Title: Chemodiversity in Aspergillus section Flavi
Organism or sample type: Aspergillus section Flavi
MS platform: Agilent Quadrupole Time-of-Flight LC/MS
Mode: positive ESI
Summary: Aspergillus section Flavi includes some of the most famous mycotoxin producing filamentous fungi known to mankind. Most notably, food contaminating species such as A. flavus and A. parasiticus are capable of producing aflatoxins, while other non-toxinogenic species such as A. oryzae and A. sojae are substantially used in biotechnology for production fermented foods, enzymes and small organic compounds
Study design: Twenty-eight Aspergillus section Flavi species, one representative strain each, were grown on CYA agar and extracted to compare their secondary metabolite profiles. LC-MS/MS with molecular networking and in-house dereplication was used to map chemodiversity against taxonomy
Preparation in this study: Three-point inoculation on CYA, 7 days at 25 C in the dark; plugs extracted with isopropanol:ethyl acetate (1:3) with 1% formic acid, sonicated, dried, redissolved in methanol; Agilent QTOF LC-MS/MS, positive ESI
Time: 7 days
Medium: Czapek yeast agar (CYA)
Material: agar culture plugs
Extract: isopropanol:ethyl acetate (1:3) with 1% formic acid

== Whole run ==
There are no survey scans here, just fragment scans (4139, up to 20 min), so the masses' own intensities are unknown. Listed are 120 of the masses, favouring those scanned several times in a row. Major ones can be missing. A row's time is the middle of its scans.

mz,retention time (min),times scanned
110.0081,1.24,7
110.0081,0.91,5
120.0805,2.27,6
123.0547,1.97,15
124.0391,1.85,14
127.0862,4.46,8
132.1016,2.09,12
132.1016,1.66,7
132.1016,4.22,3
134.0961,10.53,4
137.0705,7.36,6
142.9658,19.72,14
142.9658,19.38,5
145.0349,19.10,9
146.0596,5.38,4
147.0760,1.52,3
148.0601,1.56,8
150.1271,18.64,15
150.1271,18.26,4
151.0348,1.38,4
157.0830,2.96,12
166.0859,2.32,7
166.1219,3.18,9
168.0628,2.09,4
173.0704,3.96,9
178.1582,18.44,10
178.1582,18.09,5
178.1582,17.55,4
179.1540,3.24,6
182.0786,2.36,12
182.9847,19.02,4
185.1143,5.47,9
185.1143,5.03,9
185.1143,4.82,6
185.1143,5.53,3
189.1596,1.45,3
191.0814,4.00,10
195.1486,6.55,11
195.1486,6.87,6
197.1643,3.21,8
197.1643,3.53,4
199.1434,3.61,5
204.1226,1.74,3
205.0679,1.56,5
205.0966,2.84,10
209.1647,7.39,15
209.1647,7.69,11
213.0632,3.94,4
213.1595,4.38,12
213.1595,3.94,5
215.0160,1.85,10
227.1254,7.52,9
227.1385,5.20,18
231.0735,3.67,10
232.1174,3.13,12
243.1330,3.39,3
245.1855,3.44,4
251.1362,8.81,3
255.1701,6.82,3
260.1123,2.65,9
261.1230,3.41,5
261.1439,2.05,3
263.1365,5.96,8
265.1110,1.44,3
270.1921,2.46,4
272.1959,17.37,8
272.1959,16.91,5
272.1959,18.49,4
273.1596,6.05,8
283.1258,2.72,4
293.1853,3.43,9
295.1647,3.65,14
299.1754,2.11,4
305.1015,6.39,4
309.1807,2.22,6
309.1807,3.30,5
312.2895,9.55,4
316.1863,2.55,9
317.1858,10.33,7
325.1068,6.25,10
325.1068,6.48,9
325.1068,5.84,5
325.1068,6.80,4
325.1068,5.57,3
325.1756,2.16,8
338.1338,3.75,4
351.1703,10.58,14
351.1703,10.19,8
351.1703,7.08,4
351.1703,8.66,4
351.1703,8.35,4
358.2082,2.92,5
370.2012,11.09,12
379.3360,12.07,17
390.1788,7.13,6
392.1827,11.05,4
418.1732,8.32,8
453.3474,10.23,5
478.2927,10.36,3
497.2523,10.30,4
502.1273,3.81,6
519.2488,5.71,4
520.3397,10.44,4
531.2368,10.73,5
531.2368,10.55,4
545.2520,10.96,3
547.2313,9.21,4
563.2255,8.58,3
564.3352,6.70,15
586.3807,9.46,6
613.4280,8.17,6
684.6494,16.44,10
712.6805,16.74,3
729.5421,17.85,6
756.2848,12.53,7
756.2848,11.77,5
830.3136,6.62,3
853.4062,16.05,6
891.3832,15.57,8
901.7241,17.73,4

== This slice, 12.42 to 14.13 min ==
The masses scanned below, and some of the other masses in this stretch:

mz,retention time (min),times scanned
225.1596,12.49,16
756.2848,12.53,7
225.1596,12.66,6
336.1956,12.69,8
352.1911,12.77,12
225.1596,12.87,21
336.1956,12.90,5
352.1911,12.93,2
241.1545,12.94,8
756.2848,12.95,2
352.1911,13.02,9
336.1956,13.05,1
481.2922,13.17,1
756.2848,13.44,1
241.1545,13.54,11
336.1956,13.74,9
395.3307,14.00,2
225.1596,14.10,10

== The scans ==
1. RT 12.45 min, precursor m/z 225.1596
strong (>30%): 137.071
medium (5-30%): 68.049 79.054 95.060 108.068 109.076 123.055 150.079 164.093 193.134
Likely formula C12H20N2O2 ([M+H]+, ion C12H21N2O2+).
Structure candidates for C12H20N2O2 [M+H]+, most likely first: Aspergillic acid, CCC(C)c1cnc(CC(C)C)c(=O)n1O (50%) | 3,6-di(butan-2-yl)-1-hydroxypyrazin-2-one, CCC(C)c1ncc(C(C)CC)n(O)c1=O (9%) | something else (41%)
Peaks: m/z 68.049 C4H6N+ | m/z 79.054 C6H7+ | m/z 95.060 C5H7N2+ | m/z 108.068 C6H8N2+• | m/z 109.076 C6H9N2+ | m/z 123.055 C6H7N2O+ | m/z 137.071 C7H9N2O+ loss of C5H12O | m/z 150.079 C8H10N2O+• | m/z 164.093 C9H12N2O+•

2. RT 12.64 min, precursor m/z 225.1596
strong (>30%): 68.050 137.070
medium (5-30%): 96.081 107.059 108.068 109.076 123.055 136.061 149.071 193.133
Likely formula C12H20N2O2 ([M+H]+, ion C12H21N2O2+). Likely class: Diazines.
Structure candidates for C12H20N2O2 [M+H]+, most likely first: Aspergillic acid, CCC(C)c1cnc(CC(C)C)c(=O)n1O (50%) | 3,6-di(butan-2-yl)-1-hydroxypyrazin-2-one, CCC(C)c1ncc(C(C)CC)n(O)c1=O (9%) | something else (41%)
Peaks: m/z 68.050 C4H6N+ | m/z 96.081 C6H10N+ | m/z 108.068 C6H8N2+• | m/z 109.076 C6H9N2+ | m/z 123.055 C6H7N2O+ | m/z 137.070 C7H9N2O+ loss of C5H12O | m/z 193.133 C11H17N2O+ loss of CH4O

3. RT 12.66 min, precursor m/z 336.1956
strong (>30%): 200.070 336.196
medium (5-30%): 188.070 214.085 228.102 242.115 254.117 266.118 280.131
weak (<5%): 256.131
Tentatively CC=CC1Oc2c(-c3ccccc3)c[nH]c(=O)c2C2C(C)CCCC12 (C22H25NO2, [M+H]+).
Structure candidates for C22H25NO2 [M+H]+, most likely first: CC=CC1Oc2c(-c3ccccc3)c[nH]c(=O)c2C2C(C)CCCC12 (58%) | CC1CCCC2C=CC(C)C3(C(=O)NC=C(c4ccccc4)C3=O)C12 (3%) | something else (39%)
Peaks: m/z 188.070 C11H10NO2+ | m/z 200.070 C12H10NO2+ | m/z 214.085 C13H12NO2+ | m/z 228.102 C14H14NO2+ | m/z 254.117 C16H16NO2+ loss of C6H10 | m/z 336.196 precursor

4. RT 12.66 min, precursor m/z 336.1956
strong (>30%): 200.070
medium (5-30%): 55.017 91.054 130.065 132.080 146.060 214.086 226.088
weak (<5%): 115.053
Tentatively CC=CC1Oc2c(-c3ccccc3)c[nH]c(=O)c2C2C(C)CCCC12 or a related isomer (C22H25NO2, [M+H]+).
Structure candidates for C22H25NO2 [M+H]+, most likely first: CC=CC1Oc2c(-c3ccccc3)c[nH]c(=O)c2C2C(C)CCCC12 (34%) | CC1CCCC2C=CC(C)C3(C(=O)NC=C(c4ccccc4)C3=O)C12 (13%) | CC=CC1Oc2c(-c3ccccc3)c[nH]c(=O)c2C2CC(C)CCC12 (3%) | C=C1CC(C)CC2(C)C(C)Oc3c(-c4ccccc4)c[nH]c(=O)c3C12 (in silico) (3%) | something else (47%)
Peaks: m/z 55.017 C3H3O+ | m/z 91.054 C7H7+ | m/z 130.065 C9H8N+ | m/z 132.080 C9H10N+ | m/z 146.060 C9H8NO+ | m/z 200.070 C12H10NO2+ | m/z 214.086 C13H12NO2+

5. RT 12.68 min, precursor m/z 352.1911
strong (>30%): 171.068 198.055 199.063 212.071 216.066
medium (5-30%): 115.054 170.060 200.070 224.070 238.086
Best ion formula, uncertain: C22H26NO3+.
Peaks: m/z 115.054 C9H7+ | m/z 170.060 C11H8NO+ | m/z 171.068 C11H9NO+• | m/z 198.055 C12H8NO2+ | m/z 199.063 C12H9NO2+• | m/z 200.070 C12H10NO2+ | m/z 212.071 C13H10NO2+ | m/z 216.066 C12H10NO3+ | m/z 224.070 C14H10NO2+ | m/z 238.086 C15H12NO2+

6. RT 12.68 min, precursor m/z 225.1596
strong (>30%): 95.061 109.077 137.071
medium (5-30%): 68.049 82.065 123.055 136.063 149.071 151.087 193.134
Likely formula C12H20N2O2 ([M+H]+, ion C12H21N2O2+).
Structure candidates for C12H20N2O2 [M+H]+, most likely first: Aspergillic acid, CCC(C)c1cnc(CC(C)C)c(=O)n1O (50%) | 3,6-di(butan-2-yl)-1-hydroxypyrazin-2-one, CCC(C)c1ncc(C(C)CC)n(O)c1=O (9%) | something else (41%)
Peaks: m/z 68.049 C4H6N+ | m/z 82.065 C5H8N+ | m/z 95.061 C5H7N2+ | m/z 109.077 C6H9N2+ | m/z 123.055 C6H7N2O+ | m/z 136.063 C7H8N2O+• | m/z 137.071 C7H9N2O+ loss of C5H12O | m/z 151.087 C8H11N2O+ loss of C4H10O

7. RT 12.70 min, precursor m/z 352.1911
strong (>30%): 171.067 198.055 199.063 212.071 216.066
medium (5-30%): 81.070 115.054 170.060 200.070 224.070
Best ion formula, uncertain: C22H26NO3+.
Peaks: m/z 81.070 C6H9+ | m/z 115.054 C9H7+ | m/z 170.060 C11H8NO+ | m/z 171.067 C11H9NO+• | m/z 198.055 C12H8NO2+ | m/z 199.063 C12H9NO2+• | m/z 200.070 C12H10NO2+ | m/z 212.071 C13H10NO2+ | m/z 216.066 C12H10NO3+ | m/z 224.070 C14H10NO2+

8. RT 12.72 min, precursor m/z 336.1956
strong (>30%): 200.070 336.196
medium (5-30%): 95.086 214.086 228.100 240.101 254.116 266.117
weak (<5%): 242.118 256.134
Tentatively CC=CC1Oc2c(-c3ccccc3)c[nH]c(=O)c2C2C(C)CCCC12 (C22H25NO2, [M+H]+).
Structure candidates for C22H25NO2 [M+H]+, most likely first: CC=CC1Oc2c(-c3ccccc3)c[nH]c(=O)c2C2C(C)CCCC12 (58%) | CC1CCCC2C=CC(C)C3(C(=O)NC=C(c4ccccc4)C3=O)C12 (3%) | something else (39%)
Peaks: m/z 95.086 C7H11+ | m/z 200.070 C12H10NO2+ | m/z 214.086 C13H12NO2+ | m/z 228.100 C14H14NO2+ | m/z 240.101 C15H14NO2+ loss of C7H12 | m/z 242.118 C15H16NO2+ loss of C7H10 | m/z 254.116 C16H16NO2+ loss of C6H10 | m/z 266.117 C17H16NO2+ loss of C5H10 | m/z 336.196 precursor

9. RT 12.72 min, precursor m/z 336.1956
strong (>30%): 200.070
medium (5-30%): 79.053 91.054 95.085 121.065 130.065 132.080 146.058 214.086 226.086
Tentatively CC=CC1Oc2c(-c3ccccc3)c[nH]c(=O)c2C2C(C)CCCC12 or a related isomer (C22H25NO2, [M+H]+).
Structure candidates for C22H25NO2 [M+H]+, most likely first: CC=CC1Oc2c(-c3ccccc3)c[nH]c(=O)c2C2C(C)CCCC12 (34%) | CC1CCCC2C=CC(C)C3(C(=O)NC=C(c4ccccc4)C3=O)C12 (13%) | CC=CC1Oc2c(-c3ccccc3)c[nH]c(=O)c2C2CC(C)CCC12 (3%) | C=C1CC(C)CC2(C)C(C)Oc3c(-c4ccccc4)c[nH]c(=O)c3C12 (in silico) (3%) | something else (47%)
Peaks: m/z 79.053 C6H7+ | m/z 91.054 C7H7+ | m/z 95.085 C7H11+ | m/z 121.065 C8H9O+ | m/z 130.065 C9H8N+ | m/z 132.080 C9H10N+ | m/z 200.070 C12H10NO2+ | m/z 214.086 C13H12NO2+ | m/z 226.086 C14H12NO2+

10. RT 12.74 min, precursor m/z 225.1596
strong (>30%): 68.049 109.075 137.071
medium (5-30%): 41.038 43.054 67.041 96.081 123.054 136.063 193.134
Likely formula C12H20N2O2 ([M+H]+, ion C12H21N2O2+).
Structure candidates for C12H20N2O2 [M+H]+, most likely first: Aspergillic acid, CCC(C)c1cnc(CC(C)C)c(=O)n1O (50%) | 3,6-di(butan-2-yl)-1-hydroxypyrazin-2-one, CCC(C)c1ncc(C(C)CC)n(O)c1=O (9%) | something else (41%)
Peaks: m/z 41.038 C3H5+ | m/z 43.054 C3H7+ | m/z 68.049 C4H6N+ | m/z 96.081 C6H10N+ | m/z 136.063 C7H8N2O+• | m/z 137.071 C7H9N2O+ loss of C5H12O

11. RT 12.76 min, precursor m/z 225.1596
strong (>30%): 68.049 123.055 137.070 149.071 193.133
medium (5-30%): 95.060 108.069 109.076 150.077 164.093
Likely formula C12H20N2O2 ([M+H]+, ion C12H21N2O2+).
Structure candidates for C12H20N2O2 [M+H]+, most likely first: Aspergillic acid, CCC(C)c1cnc(CC(C)C)c(=O)n1O (50%) | 3,6-di(butan-2-yl)-1-hydroxypyrazin-2-one, CCC(C)c1ncc(C(C)CC)n(O)c1=O (9%) | something else (41%)
Peaks: m/z 68.049 C4H6N+ | m/z 95.060 C5H7N2+ | m/z 108.069 C6H8N2+• | m/z 109.076 C6H9N2+ | m/z 123.055 C6H7N2O+ | m/z 137.070 C7H9N2O+ loss of C5H12O | m/z 150.077 C8H10N2O+• | m/z 164.093 C9H12N2O+• | m/z 193.133 C11H17N2O+ loss of CH4O

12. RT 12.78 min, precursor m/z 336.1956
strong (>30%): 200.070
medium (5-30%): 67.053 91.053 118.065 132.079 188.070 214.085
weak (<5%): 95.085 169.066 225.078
Tentatively CC=CC1Oc2c(-c3ccccc3)c[nH]c(=O)c2C2C(C)CCCC12 or a related isomer (C22H25NO2, [M+H]+).
Structure candidates for C22H25NO2 [M+H]+, most likely first: CC=CC1Oc2c(-c3ccccc3)c[nH]c(=O)c2C2C(C)CCCC12 (34%) | CC1CCCC2C=CC(C)C3(C(=O)NC=C(c4ccccc4)C3=O)C12 (13%) | CC=CC1Oc2c(-c3ccccc3)c[nH]c(=O)c2C2CC(C)CCC12 (3%) | C=C1CC(C)CC2(C)C(C)Oc3c(-c4ccccc4)c[nH]c(=O)c3C12 (in silico) (3%) | something else (47%)
Peaks: m/z 67.053 C5H7+ | m/z 91.053 C7H7+ | m/z 95.085 C7H11+ | m/z 118.065 C8H8N+ | m/z 188.070 C11H10NO2+ | m/z 200.070 C12H10NO2+ | m/z 214.085 C13H12NO2+

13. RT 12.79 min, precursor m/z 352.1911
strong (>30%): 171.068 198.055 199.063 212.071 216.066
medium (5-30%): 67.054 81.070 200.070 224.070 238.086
Best ion formula, uncertain: C22H26NO3+.
Peaks: m/z 67.054 C5H7+ | m/z 81.070 C6H9+ | m/z 171.068 C11H9NO+• | m/z 198.055 C12H8NO2+ | m/z 199.063 C12H9NO2+• | m/z 200.070 C12H10NO2+ | m/z 212.071 C13H10NO2+ | m/z 216.066 C12H10NO3+ | m/z 224.070 C14H10NO2+ | m/z 238.086 C15H12NO2+

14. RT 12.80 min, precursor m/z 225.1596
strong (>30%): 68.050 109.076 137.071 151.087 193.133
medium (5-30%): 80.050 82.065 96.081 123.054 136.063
Likely formula C12H20N2O2 ([M+H]+, ion C12H21N2O2+). Likely class: Diazines.
Structure candidates for C12H20N2O2 [M+H]+, most likely first: Aspergillic acid, CCC(C)c1cnc(CC(C)C)c(=O)n1O (50%) | 3,6-di(butan-2-yl)-1-hydroxypyrazin-2-one, CCC(C)c1ncc(C(C)CC)n(O)c1=O (9%) | something else (41%)
Peaks: m/z 68.050 C4H6N+ | m/z 80.050 C5H6N+ | m/z 82.065 C5H8N+ | m/z 96.081 C6H10N+ | m/z 109.076 C6H9N2+ | m/z 123.054 C6H7N2O+ | m/z 136.063 C7H8N2O+• | m/z 137.071 C7H9N2O+ loss of C5H12O | m/z 151.087 C8H11N2O+ loss of C4H10O | m/z 193.133 C11H17N2O+ loss of CH4O

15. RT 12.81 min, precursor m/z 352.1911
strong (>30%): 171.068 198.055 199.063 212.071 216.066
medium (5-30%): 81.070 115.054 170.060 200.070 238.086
Best ion formula, uncertain: C22H26NO3+.
Peaks: m/z 81.070 C6H9+ | m/z 115.054 C9H7+ | m/z 170.060 C11H8NO+ | m/z 171.068 C11H9NO+• | m/z 198.055 C12H8NO2+ | m/z 199.063 C12H9NO2+• | m/z 200.070 C12H10NO2+ | m/z 212.071 C13H10NO2+ | m/z 216.066 C12H10NO3+ | m/z 238.086 C15H12NO2+

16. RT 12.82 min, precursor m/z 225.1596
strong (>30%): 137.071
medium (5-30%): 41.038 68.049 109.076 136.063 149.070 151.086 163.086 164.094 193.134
Likely formula C12H20N2O2 ([M+H]+, ion C12H21N2O2+).
Structure candidates for C12H20N2O2 [M+H]+, most likely first: Aspergillic acid, CCC(C)c1cnc(CC(C)C)c(=O)n1O (50%) | 3,6-di(butan-2-yl)-1-hydroxypyrazin-2-one, CCC(C)c1ncc(C(C)CC)n(O)c1=O (9%) | something else (41%)
Peaks: m/z 41.038 C3H5+ | m/z 68.049 C4H6N+ | m/z 109.076 C6H9N2+ | m/z 136.063 C7H8N2O+• | m/z 137.071 C7H9N2O+ loss of C5H12O | m/z 151.086 C8H11N2O+ loss of C4H10O | m/z 163.086 C9H11N2O+ | m/z 164.094 C9H12N2O+• | m/z 193.134 C11H17N2O+ loss of CH4O

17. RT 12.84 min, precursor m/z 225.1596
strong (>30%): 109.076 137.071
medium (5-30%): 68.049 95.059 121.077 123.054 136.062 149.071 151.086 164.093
Likely formula C12H20N2O2 ([M+H]+, ion C12H21N2O2+).
Structure candidates for C12H20N2O2 [M+H]+, most likely first: Aspergillic acid, CCC(C)c1cnc(CC(C)C)c(=O)n1O (50%) | 3,6-di(butan-2-yl)-1-hydroxypyrazin-2-one, CCC(C)c1ncc(C(C)CC)n(O)c1=O (9%) | something else (41%)
Peaks: m/z 68.049 C4H6N+ | m/z 95.059 C5H7N2+ | m/z 109.076 C6H9N2+ | m/z 121.077 C7H9N2+ | m/z 123.054 C6H7N2O+ | m/z 136.062 C7H8N2O+• | m/z 137.071 C7H9N2O+ loss of C5H12O | m/z 151.086 C8H11N2O+ loss of C4H10O | m/z 164.093 C9H12N2O+•

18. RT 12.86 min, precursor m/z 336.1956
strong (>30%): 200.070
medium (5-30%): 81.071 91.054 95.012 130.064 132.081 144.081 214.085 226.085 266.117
Tentatively CC=CC1Oc2c(-c3ccccc3)c[nH]c(=O)c2C2C(C)CCCC12 or a related isomer (C22H25NO2, [M+H]+).
Structure candidates for C22H25NO2 [M+H]+, most likely first: CC=CC1Oc2c(-c3ccccc3)c[nH]c(=O)c2C2C(C)CCCC12 (34%) | CC1CCCC2C=CC(C)C3(C(=O)NC=C(c4ccccc4)C3=O)C12 (13%) | CC=CC1Oc2c(-c3ccccc3)c[nH]c(=O)c2C2CC(C)CCC12 (3%) | C=C1CC(C)CC2(C)C(C)Oc3c(-c4ccccc4)c[nH]c(=O)c3C12 (in silico) (3%) | something else (47%)
Peaks: m/z 81.071 C6H9+ | m/z 91.054 C7H7+ | m/z 95.012 C5H3O2+ | m/z 130.064 C9H8N+ | m/z 132.081 C9H10N+ | m/z 144.081 C10H10N+ | m/z 200.070 C12H10NO2+ | m/z 214.085 C13H12NO2+ | m/z 226.085 C14H12NO2+ | m/z 266.117 C17H16NO2+ loss of C5H10

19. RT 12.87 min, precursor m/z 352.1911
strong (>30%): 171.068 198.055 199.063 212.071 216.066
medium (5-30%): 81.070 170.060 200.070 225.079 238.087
Best ion formula, uncertain: C22H26NO3+.
Peaks: m/z 81.070 C6H9+ | m/z 170.060 C11H8NO+ | m/z 171.068 C11H9NO+• | m/z 198.055 C12H8NO2+ | m/z 199.063 C12H9NO2+• | m/z 200.070 C12H10NO2+ | m/z 212.071 C13H10NO2+ | m/z 216.066 C12H10NO3+ | m/z 225.079 C14H11NO2+• | m/z 238.087 C15H12NO2+

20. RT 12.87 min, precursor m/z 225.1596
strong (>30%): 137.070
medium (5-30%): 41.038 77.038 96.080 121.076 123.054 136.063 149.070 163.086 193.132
Likely formula C12H20N2O2 ([M+H]+, ion C12H21N2O2+).
Structure candidates for C12H20N2O2 [M+H]+, most likely first: Aspergillic acid, CCC(C)c1cnc(CC(C)C)c(=O)n1O (50%) | 3,6-di(butan-2-yl)-1-hydroxypyrazin-2-one, CCC(C)c1ncc(C(C)CC)n(O)c1=O (9%) | something else (41%)
Peaks: m/z 41.038 C3H5+ | m/z 77.038 C6H5+ | m/z 96.080 C6H10N+ | m/z 121.076 C7H9N2+ | m/z 123.054 C6H7N2O+ | m/z 136.063 C7H8N2O+• | m/z 137.070 C7H9N2O+ loss of C5H12O | m/z 163.086 C9H11N2O+

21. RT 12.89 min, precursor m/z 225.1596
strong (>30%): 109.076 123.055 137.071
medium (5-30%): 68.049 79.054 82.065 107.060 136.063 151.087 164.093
Likely formula C12H20N2O2 ([M+H]+, ion C12H21N2O2+).
Structure candidates for C12H20N2O2 [M+H]+, most likely first: Aspergillic acid, CCC(C)c1cnc(CC(C)C)c(=O)n1O (50%) | 3,6-di(butan-2-yl)-1-hydroxypyrazin-2-one, CCC(C)c1ncc(C(C)CC)n(O)c1=O (9%) | something else (41%)
Peaks: m/z 68.049 C4H6N+ | m/z 79.054 C6H7+ | m/z 82.065 C5H8N+ | m/z 107.060 C6H7N2+ | m/z 109.076 C6H9N2+ | m/z 123.055 C6H7N2O+ | m/z 136.063 C7H8N2O+• | m/z 137.071 C7H9N2O+ loss of C5H12O | m/z 151.087 C8H11N2O+ loss of C4H10O | m/z 164.093 C9H12N2O+•

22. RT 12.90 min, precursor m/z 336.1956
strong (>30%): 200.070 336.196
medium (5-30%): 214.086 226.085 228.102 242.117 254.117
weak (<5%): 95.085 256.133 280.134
Tentatively CC=CC1Oc2c(-c3ccccc3)c[nH]c(=O)c2C2C(C)CCCC12 (C22H25NO2, [M+H]+).
Structure candidates for C22H25NO2 [M+H]+, most likely first: CC=CC1Oc2c(-c3ccccc3)c[nH]c(=O)c2C2C(C)CCCC12 (59%) | CC1CCCC2C=CC(C)C3(C(=O)NC=C(c4ccccc4)C3=O)C12 (3%) | something else (38%)
Peaks: m/z 95.085 C7H11+ | m/z 200.070 C12H10NO2+ | m/z 214.086 C13H12NO2+ | m/z 226.085 C14H12NO2+ | m/z 228.102 C14H14NO2+ | m/z 242.117 C15H16NO2+ loss of C7H10 | m/z 254.117 C16H16NO2+ loss of C6H10 | m/z 256.133 C16H18NO2+ loss of C6H8 | m/z 280.134 C18H18NO2+ loss of C4H8 | m/z 336.196 precursor

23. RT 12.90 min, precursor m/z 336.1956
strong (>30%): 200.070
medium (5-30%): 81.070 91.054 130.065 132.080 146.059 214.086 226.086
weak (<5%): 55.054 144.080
Tentatively CC=CC1Oc2c(-c3ccccc3)c[nH]c(=O)c2C2C(C)CCCC12 or a related isomer (C22H25NO2, [M+H]+).
Structure candidates for C22H25NO2 [M+H]+, most likely first: CC=CC1Oc2c(-c3ccccc3)c[nH]c(=O)c2C2C(C)CCCC12 (34%) | CC1CCCC2C=CC(C)C3(C(=O)NC=C(c4ccccc4)C3=O)C12 (13%) | CC=CC1Oc2c(-c3ccccc3)c[nH]c(=O)c2C2CC(C)CCC12 (3%) | C=C1CC(C)CC2(C)C(C)Oc3c(-c4ccccc4)c[nH]c(=O)c3C12 (in silico) (3%) | something else (47%)
Peaks: m/z 55.054 C4H7+ | m/z 81.070 C6H9+ | m/z 91.054 C7H7+ | m/z 130.065 C9H8N+ | m/z 132.080 C9H10N+ | m/z 144.080 C10H10N+ | m/z 146.059 C9H8NO+ | m/z 200.070 C12H10NO2+ | m/z 214.086 C13H12NO2+ | m/z 226.086 C14H12NO2+

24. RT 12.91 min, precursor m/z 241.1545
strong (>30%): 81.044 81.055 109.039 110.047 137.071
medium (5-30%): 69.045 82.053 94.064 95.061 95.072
Likely formula C12H20N2O3 ([M+H]+, ion C12H21N2O3+).
Structure candidates for C12H20N2O3 [M+H]+, most likely first: CCC(C)(O)c1cnc(CC(C)C)c(=O)n1O (23%) | Neohydroxyaspergillic Acid, CC(C)Cc1ncc(C(O)C(C)C)n(O)c1=O (19%) | something else (58%)
Peaks: m/z 69.045 C3H5N2+ | m/z 81.044 C4H5N2+ | m/z 95.061 C5H7N2+ | m/z 109.039 C5H5N2O+ | m/z 110.047 C5H6N2O+• | m/z 137.071 C7H9N2O+

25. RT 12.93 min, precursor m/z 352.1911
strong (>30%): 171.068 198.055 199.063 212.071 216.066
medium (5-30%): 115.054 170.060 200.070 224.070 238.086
Best ion formula, uncertain: C22H26NO3+.
Peaks: m/z 115.054 C9H7+ | m/z 170.060 C11H8NO+ | m/z 171.068 C11H9NO+• | m/z 198.055 C12H8NO2+ | m/z 199.063 C12H9NO2+• | m/z 200.070 C12H10NO2+ | m/z 212.071 C13H10NO2+ | m/z 216.066 C12H10NO3+ | m/z 224.070 C14H10NO2+ | m/z 238.086 C15H12NO2+

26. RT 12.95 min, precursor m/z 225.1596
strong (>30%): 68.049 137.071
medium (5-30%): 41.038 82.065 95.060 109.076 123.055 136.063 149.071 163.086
Likely formula C12H20N2O2 ([M+H]+, ion C12H21N2O2+).
Structure candidates for C12H20N2O2 [M+H]+, most likely first: Aspergillic acid, CCC(C)c1cnc(CC(C)C)c(=O)n1O (50%) | 3,6-di(butan-2-yl)-1-hydroxypyrazin-2-one, CCC(C)c1ncc(C(C)CC)n(O)c1=O (9%) | something else (41%)
Peaks: m/z 41.038 C3H5+ | m/z 68.049 C4H6N+ | m/z 82.065 C5H8N+ | m/z 95.060 C5H7N2+ | m/z 109.076 C6H9N2+ | m/z 123.055 C6H7N2O+ | m/z 136.063 C7H8N2O+• | m/z 137.071 C7H9N2O+ loss of C5H12O | m/z 163.086 C9H11N2O+

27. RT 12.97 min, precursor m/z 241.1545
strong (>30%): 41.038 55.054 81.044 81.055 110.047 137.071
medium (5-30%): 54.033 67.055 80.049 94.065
Likely formula C12H20N2O3 ([M+H]+, ion C12H21N2O3+).
Structure candidates for C12H20N2O3 [M+H]+, most likely first: CCC(C)(O)c1cnc(CC(C)C)c(=O)n1O (23%) | Neohydroxyaspergillic Acid, CC(C)Cc1ncc(C(O)C(C)C)n(O)c1=O (19%) | something else (58%)
Peaks: m/z 41.038 C3H5+ | m/z 54.033 C3H4N+ | m/z 55.054 C4H7+ | m/z 67.055 C5H7+ | m/z 80.049 C5H6N+ | m/z 81.044 C4H5N2+ | m/z 94.065 C6H8N+ | m/z 110.047 C5H6N2O+• | m/z 137.071 C7H9N2O+

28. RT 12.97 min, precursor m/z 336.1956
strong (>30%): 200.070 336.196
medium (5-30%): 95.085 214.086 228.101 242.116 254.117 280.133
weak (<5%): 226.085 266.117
Tentatively CC=CC1Oc2c(-c3ccccc3)c[nH]c(=O)c2C2C(C)CCCC12 (C22H25NO2, [M+H]+).
Structure candidates for C22H25NO2 [M+H]+, most likely first: CC=CC1Oc2c(-c3ccccc3)c[nH]c(=O)c2C2C(C)CCCC12 (58%) | CC1CCCC2C=CC(C)C3(C(=O)NC=C(c4ccccc4)C3=O)C12 (3%) | something else (39%)
Peaks: m/z 95.085 C7H11+ | m/z 200.070 C12H10NO2+ | m/z 214.086 C13H12NO2+ | m/z 228.101 C14H14NO2+ | m/z 242.116 C15H16NO2+ loss of C7H10 | m/z 254.117 C16H16NO2+ loss of C6H10 | m/z 266.117 C17H16NO2+ loss of C5H10 | m/z 280.133 C18H18NO2+ loss of C4H8 | m/z 336.196 precursor

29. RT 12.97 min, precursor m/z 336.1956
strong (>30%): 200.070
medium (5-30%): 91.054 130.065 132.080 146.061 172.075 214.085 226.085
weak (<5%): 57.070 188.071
Tentatively CC=CC1Oc2c(-c3ccccc3)c[nH]c(=O)c2C2C(C)CCCC12 or a related isomer (C22H25NO2, [M+H]+).
Structure candidates for C22H25NO2 [M+H]+, most likely first: CC=CC1Oc2c(-c3ccccc3)c[nH]c(=O)c2C2C(C)CCCC12 (35%) | CC1CCCC2C=CC(C)C3(C(=O)NC=C(c4ccccc4)C3=O)C12 (13%) | CC=CC1Oc2c(-c3ccccc3)c[nH]c(=O)c2C2CC(C)CCC12 (3%) | C=C1CC(C)CC2(C)C(C)Oc3c(-c4ccccc4)c[nH]c(=O)c3C12 (in silico) (3%) | something else (46%)
Peaks: m/z 91.054 C7H7+ | m/z 130.065 C9H8N+ | m/z 132.080 C9H10N+ | m/z 146.061 C9H8NO+ | m/z 172.075 C11H10NO+ | m/z 200.070 C12H10NO2+ | m/z 214.085 C13H12NO2+ | m/z 226.085 C14H12NO2+

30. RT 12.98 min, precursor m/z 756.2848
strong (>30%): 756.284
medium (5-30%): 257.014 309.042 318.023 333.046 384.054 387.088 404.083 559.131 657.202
Formula candidates: C38H46NO15+, score 0.67. Top candidate: [M+H]+ of C38H45NO15. Assuming C38H46NO15+: fragment formulas: 404.083 C15H18NO12+, 384.054 C15H14NO11+, 333.046 C12H13O11+, 318.023 C14H8NO8+, 257.014 C6H9O11+.

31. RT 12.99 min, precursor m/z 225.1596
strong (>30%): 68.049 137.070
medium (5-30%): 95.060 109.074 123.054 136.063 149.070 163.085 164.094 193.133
Likely formula C12H20N2O2 ([M+H]+, ion C12H21N2O2+).
Structure candidates for C12H20N2O2 [M+H]+, most likely first: Aspergillic acid, CCC(C)c1cnc(CC(C)C)c(=O)n1O (50%) | 3,6-di(butan-2-yl)-1-hydroxypyrazin-2-one, CCC(C)c1ncc(C(C)CC)n(O)c1=O (9%) | something else (41%)
Peaks: m/z 68.049 C4H6N+ | m/z 95.060 C5H7N2+ | m/z 123.054 C6H7N2O+ | m/z 136.063 C7H8N2O+• | m/z 137.070 C7H9N2O+ loss of C5H12O | m/z 164.094 C9H12N2O+• | m/z 193.133 C11H17N2O+ loss of CH4O

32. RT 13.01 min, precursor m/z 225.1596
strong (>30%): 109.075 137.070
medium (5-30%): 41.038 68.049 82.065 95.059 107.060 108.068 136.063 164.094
Likely formula C12H20N2O2 ([M+H]+, ion C12H21N2O2+).
Structure candidates for C12H20N2O2 [M+H]+, most likely first: Aspergillic acid, CCC(C)c1cnc(CC(C)C)c(=O)n1O (50%) | 3,6-di(butan-2-yl)-1-hydroxypyrazin-2-one, CCC(C)c1ncc(C(C)CC)n(O)c1=O (9%) | something else (41%)
Peaks: m/z 41.038 C3H5+ | m/z 68.049 C4H6N+ | m/z 82.065 C5H8N+ | m/z 95.059 C5H7N2+ | m/z 107.060 C6H7N2+ | m/z 108.068 C6H8N2+• | m/z 109.075 C6H9N2+ | m/z 136.063 C7H8N2O+• | m/z 137.070 C7H9N2O+ loss of C5H12O | m/z 164.094 C9H12N2O+•

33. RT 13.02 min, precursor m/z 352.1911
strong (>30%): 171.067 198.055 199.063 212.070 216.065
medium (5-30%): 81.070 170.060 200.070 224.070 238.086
Best ion formula, uncertain: C22H26NO3+.
Peaks: m/z 81.070 C6H9+ | m/z 170.060 C11H8NO+ | m/z 171.067 C11H9NO+• | m/z 198.055 C12H8NO2+ | m/z 199.063 C12H9NO2+• | m/z 200.070 C12H10NO2+ | m/z 212.070 C13H10NO2+ | m/z 216.065 C12H10NO3+ | m/z 224.070 C14H10NO2+ | m/z 238.086 C15H12NO2+

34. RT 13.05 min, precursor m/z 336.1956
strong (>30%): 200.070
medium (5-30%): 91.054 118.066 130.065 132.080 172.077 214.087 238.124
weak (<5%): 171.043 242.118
Tentatively CC=CC1Oc2c(-c3ccccc3)c[nH]c(=O)c2C2C(C)CCCC12 or a related isomer (C22H25NO2, [M+H]+).
Structure candidates for C22H25NO2 [M+H]+, most likely first: CC=CC1Oc2c(-c3ccccc3)c[nH]c(=O)c2C2C(C)CCCC12 (34%) | CC1CCCC2C=CC(C)C3(C(=O)NC=C(c4ccccc4)C3=O)C12 (13%) | CC=CC1Oc2c(-c3ccccc3)c[nH]c(=O)c2C2CC(C)CCC12 (3%) | C=C1CC(C)CC2(C)C(C)Oc3c(-c4ccccc4)c[nH]c(=O)c3C12 (in silico) (3%) | something else (47%)
Peaks: m/z 91.054 C7H7+ | m/z 118.066 C8H8N+ | m/z 130.065 C9H8N+ | m/z 132.080 C9H10N+ | m/z 200.070 C12H10NO2+

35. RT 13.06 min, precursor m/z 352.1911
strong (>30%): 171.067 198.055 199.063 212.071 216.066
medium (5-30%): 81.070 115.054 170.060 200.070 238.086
Best ion formula, uncertain: C22H26NO3+.
Peaks: m/z 81.070 C6H9+ | m/z 115.054 C9H7+ | m/z 170.060 C11H8NO+ | m/z 171.067 C11H9NO+• | m/z 198.055 C12H8NO2+ | m/z 199.063 C12H9NO2+• | m/z 200.070 C12H10NO2+ | m/z 212.071 C13H10NO2+ | m/z 216.066 C12H10NO3+ | m/z 238.086 C15H12NO2+

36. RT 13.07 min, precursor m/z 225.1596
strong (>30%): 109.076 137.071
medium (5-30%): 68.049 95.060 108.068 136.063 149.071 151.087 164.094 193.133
Likely formula C12H20N2O2 ([M+H]+, ion C12H21N2O2+). Likely class: Diazines.
Structure candidates for C12H20N2O2 [M+H]+, most likely first: Aspergillic acid, CCC(C)c1cnc(CC(C)C)c(=O)n1O (50%) | 3,6-di(butan-2-yl)-1-hydroxypyrazin-2-one, CCC(C)c1ncc(C(C)CC)n(O)c1=O (9%) | something else (41%)
Peaks: m/z 68.049 C4H6N+ | m/z 95.060 C5H7N2+ | m/z 108.068 C6H8N2+• | m/z 109.076 C6H9N2+ | m/z 136.063 C7H8N2O+• | m/z 137.071 C7H9N2O+ loss of C5H12O | m/z 151.087 C8H11N2O+ loss of C4H10O | m/z 164.094 C9H12N2O+• | m/z 193.133 C11H17N2O+ loss of CH4O

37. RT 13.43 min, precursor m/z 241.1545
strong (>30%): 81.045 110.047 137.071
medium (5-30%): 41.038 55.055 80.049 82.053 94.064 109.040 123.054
Likely formula C12H20N2O3 ([M+H]+, ion C12H21N2O3+). Likely class: Diazines.
Structure candidates for C12H20N2O3 [M+H]+, most likely first: CCC(C)(O)c1cnc(CC(C)C)c(=O)n1O (23%) | Neohydroxyaspergillic Acid, CC(C)Cc1ncc(C(O)C(C)C)n(O)c1=O (19%) | something else (58%)
Peaks: m/z 41.038 C3H5+ | m/z 55.055 C4H7+ | m/z 80.049 C5H6N+ | m/z 81.045 C4H5N2+ | m/z 94.064 C6H8N+ | m/z 109.040 C5H5N2O+ | m/z 110.047 C5H6N2O+• | m/z 123.054 C6H7N2O+ | m/z 137.071 C7H9N2O+

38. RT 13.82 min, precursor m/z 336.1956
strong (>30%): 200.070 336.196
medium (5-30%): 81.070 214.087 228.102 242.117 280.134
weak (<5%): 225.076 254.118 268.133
Tentatively CC=CC1Oc2c(-c3ccccc3)c[nH]c(=O)c2C2C(C)CCCC12 (C22H25NO2, [M+H]+).
Structure candidates for C22H25NO2 [M+H]+, most likely first: CC=CC1Oc2c(-c3ccccc3)c[nH]c(=O)c2C2C(C)CCCC12 (57%) | CC1CCCC2C=CC(C)C3(C(=O)NC=C(c4ccccc4)C3=O)C12 (3%) | something else (40%)
Peaks: m/z 81.070 C6H9+ | m/z 200.070 C12H10NO2+ | m/z 214.087 C13H12NO2+ | m/z 228.102 C14H14NO2+ | m/z 242.117 C15H16NO2+ loss of C7H10 | m/z 254.118 C16H16NO2+ loss of C6H10 | m/z 268.133 C17H18NO2+ loss of C5H8 | m/z 280.134 C18H18NO2+ loss of C4H8 | m/z 336.196 precursor

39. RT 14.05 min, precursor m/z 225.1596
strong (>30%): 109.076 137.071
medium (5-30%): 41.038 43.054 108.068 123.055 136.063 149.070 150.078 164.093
Likely formula C12H20N2O2 ([M+H]+, ion C12H21N2O2+).
Structure candidates for C12H20N2O2 [M+H]+, most likely first: Aspergillic acid, CCC(C)c1cnc(CC(C)C)c(=O)n1O (50%) | 3,6-di(butan-2-yl)-1-hydroxypyrazin-2-one, CCC(C)c1ncc(C(C)CC)n(O)c1=O (9%) | something else (41%)
Peaks: m/z 41.038 C3H5+ | m/z 43.054 C3H7+ | m/z 108.068 C6H8N2+• | m/z 109.076 C6H9N2+ | m/z 123.055 C6H7N2O+ | m/z 136.063 C7H8N2O+• | m/z 137.071 C7H9N2O+ loss of C5H12O | m/z 150.078 C8H10N2O+• | m/z 164.093 C9H12N2O+•

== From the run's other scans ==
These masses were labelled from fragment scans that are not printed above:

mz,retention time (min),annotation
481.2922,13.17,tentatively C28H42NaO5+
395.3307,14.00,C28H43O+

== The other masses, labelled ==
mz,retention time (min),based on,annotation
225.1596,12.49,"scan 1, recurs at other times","probably C12H20N2O2 [M+H]+ (perhaps background, or a peak's tail)"
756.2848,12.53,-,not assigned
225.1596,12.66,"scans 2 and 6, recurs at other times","probably C12H20N2O2 [M+H]+ (perhaps background, or a peak's tail)"
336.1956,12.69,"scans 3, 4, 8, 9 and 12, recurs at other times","tentatively CC=CC1Oc2c(-c3ccccc3)c[nH]c(=O)c2C2C(C)CCCC12, C22H25NO2 [M+H]+ (perhaps background, or a peak's tail)"
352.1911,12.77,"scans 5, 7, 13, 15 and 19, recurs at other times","tentatively C22H26NO3+ (perhaps background, or a peak's tail)"
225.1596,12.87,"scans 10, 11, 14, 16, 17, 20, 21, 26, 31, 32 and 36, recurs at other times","probably C12H20N2O2 [M+H]+ (perhaps background, or a peak's tail)"
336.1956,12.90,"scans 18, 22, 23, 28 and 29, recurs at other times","tentatively CC=CC1Oc2c(-c3ccccc3)c[nH]c(=O)c2C2C(C)CCCC12 or an isomer, C22H25NO2 [M+H]+ (perhaps background, or a peak's tail)"
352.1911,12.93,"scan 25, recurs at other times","tentatively C22H26NO3+ (perhaps background, or a peak's tail)"
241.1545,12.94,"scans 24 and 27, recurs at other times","probably C12H20N2O3 [M+H]+ (perhaps background, or a peak's tail)"
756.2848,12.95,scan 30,not assigned
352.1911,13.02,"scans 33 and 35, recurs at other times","tentatively C22H26NO3+ (perhaps background, or a peak's tail)"
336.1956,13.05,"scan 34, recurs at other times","tentatively CC=CC1Oc2c(-c3ccccc3)c[nH]c(=O)c2C2C(C)CCCC12 or an isomer, C22H25NO2 [M+H]+ (perhaps background, or a peak's tail)"
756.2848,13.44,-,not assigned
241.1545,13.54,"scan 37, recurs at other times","probably C12H20N2O3 [M+H]+ (perhaps background, or a peak's tail)"
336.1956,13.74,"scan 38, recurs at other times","tentatively CC=CC1Oc2c(-c3ccccc3)c[nH]c(=O)c2C2C(C)CCCC12, C22H25NO2 [M+H]+ (perhaps background, or a peak's tail)"
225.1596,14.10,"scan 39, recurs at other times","probably C12H20N2O2 [M+H]+ (perhaps background, or a peak's tail)"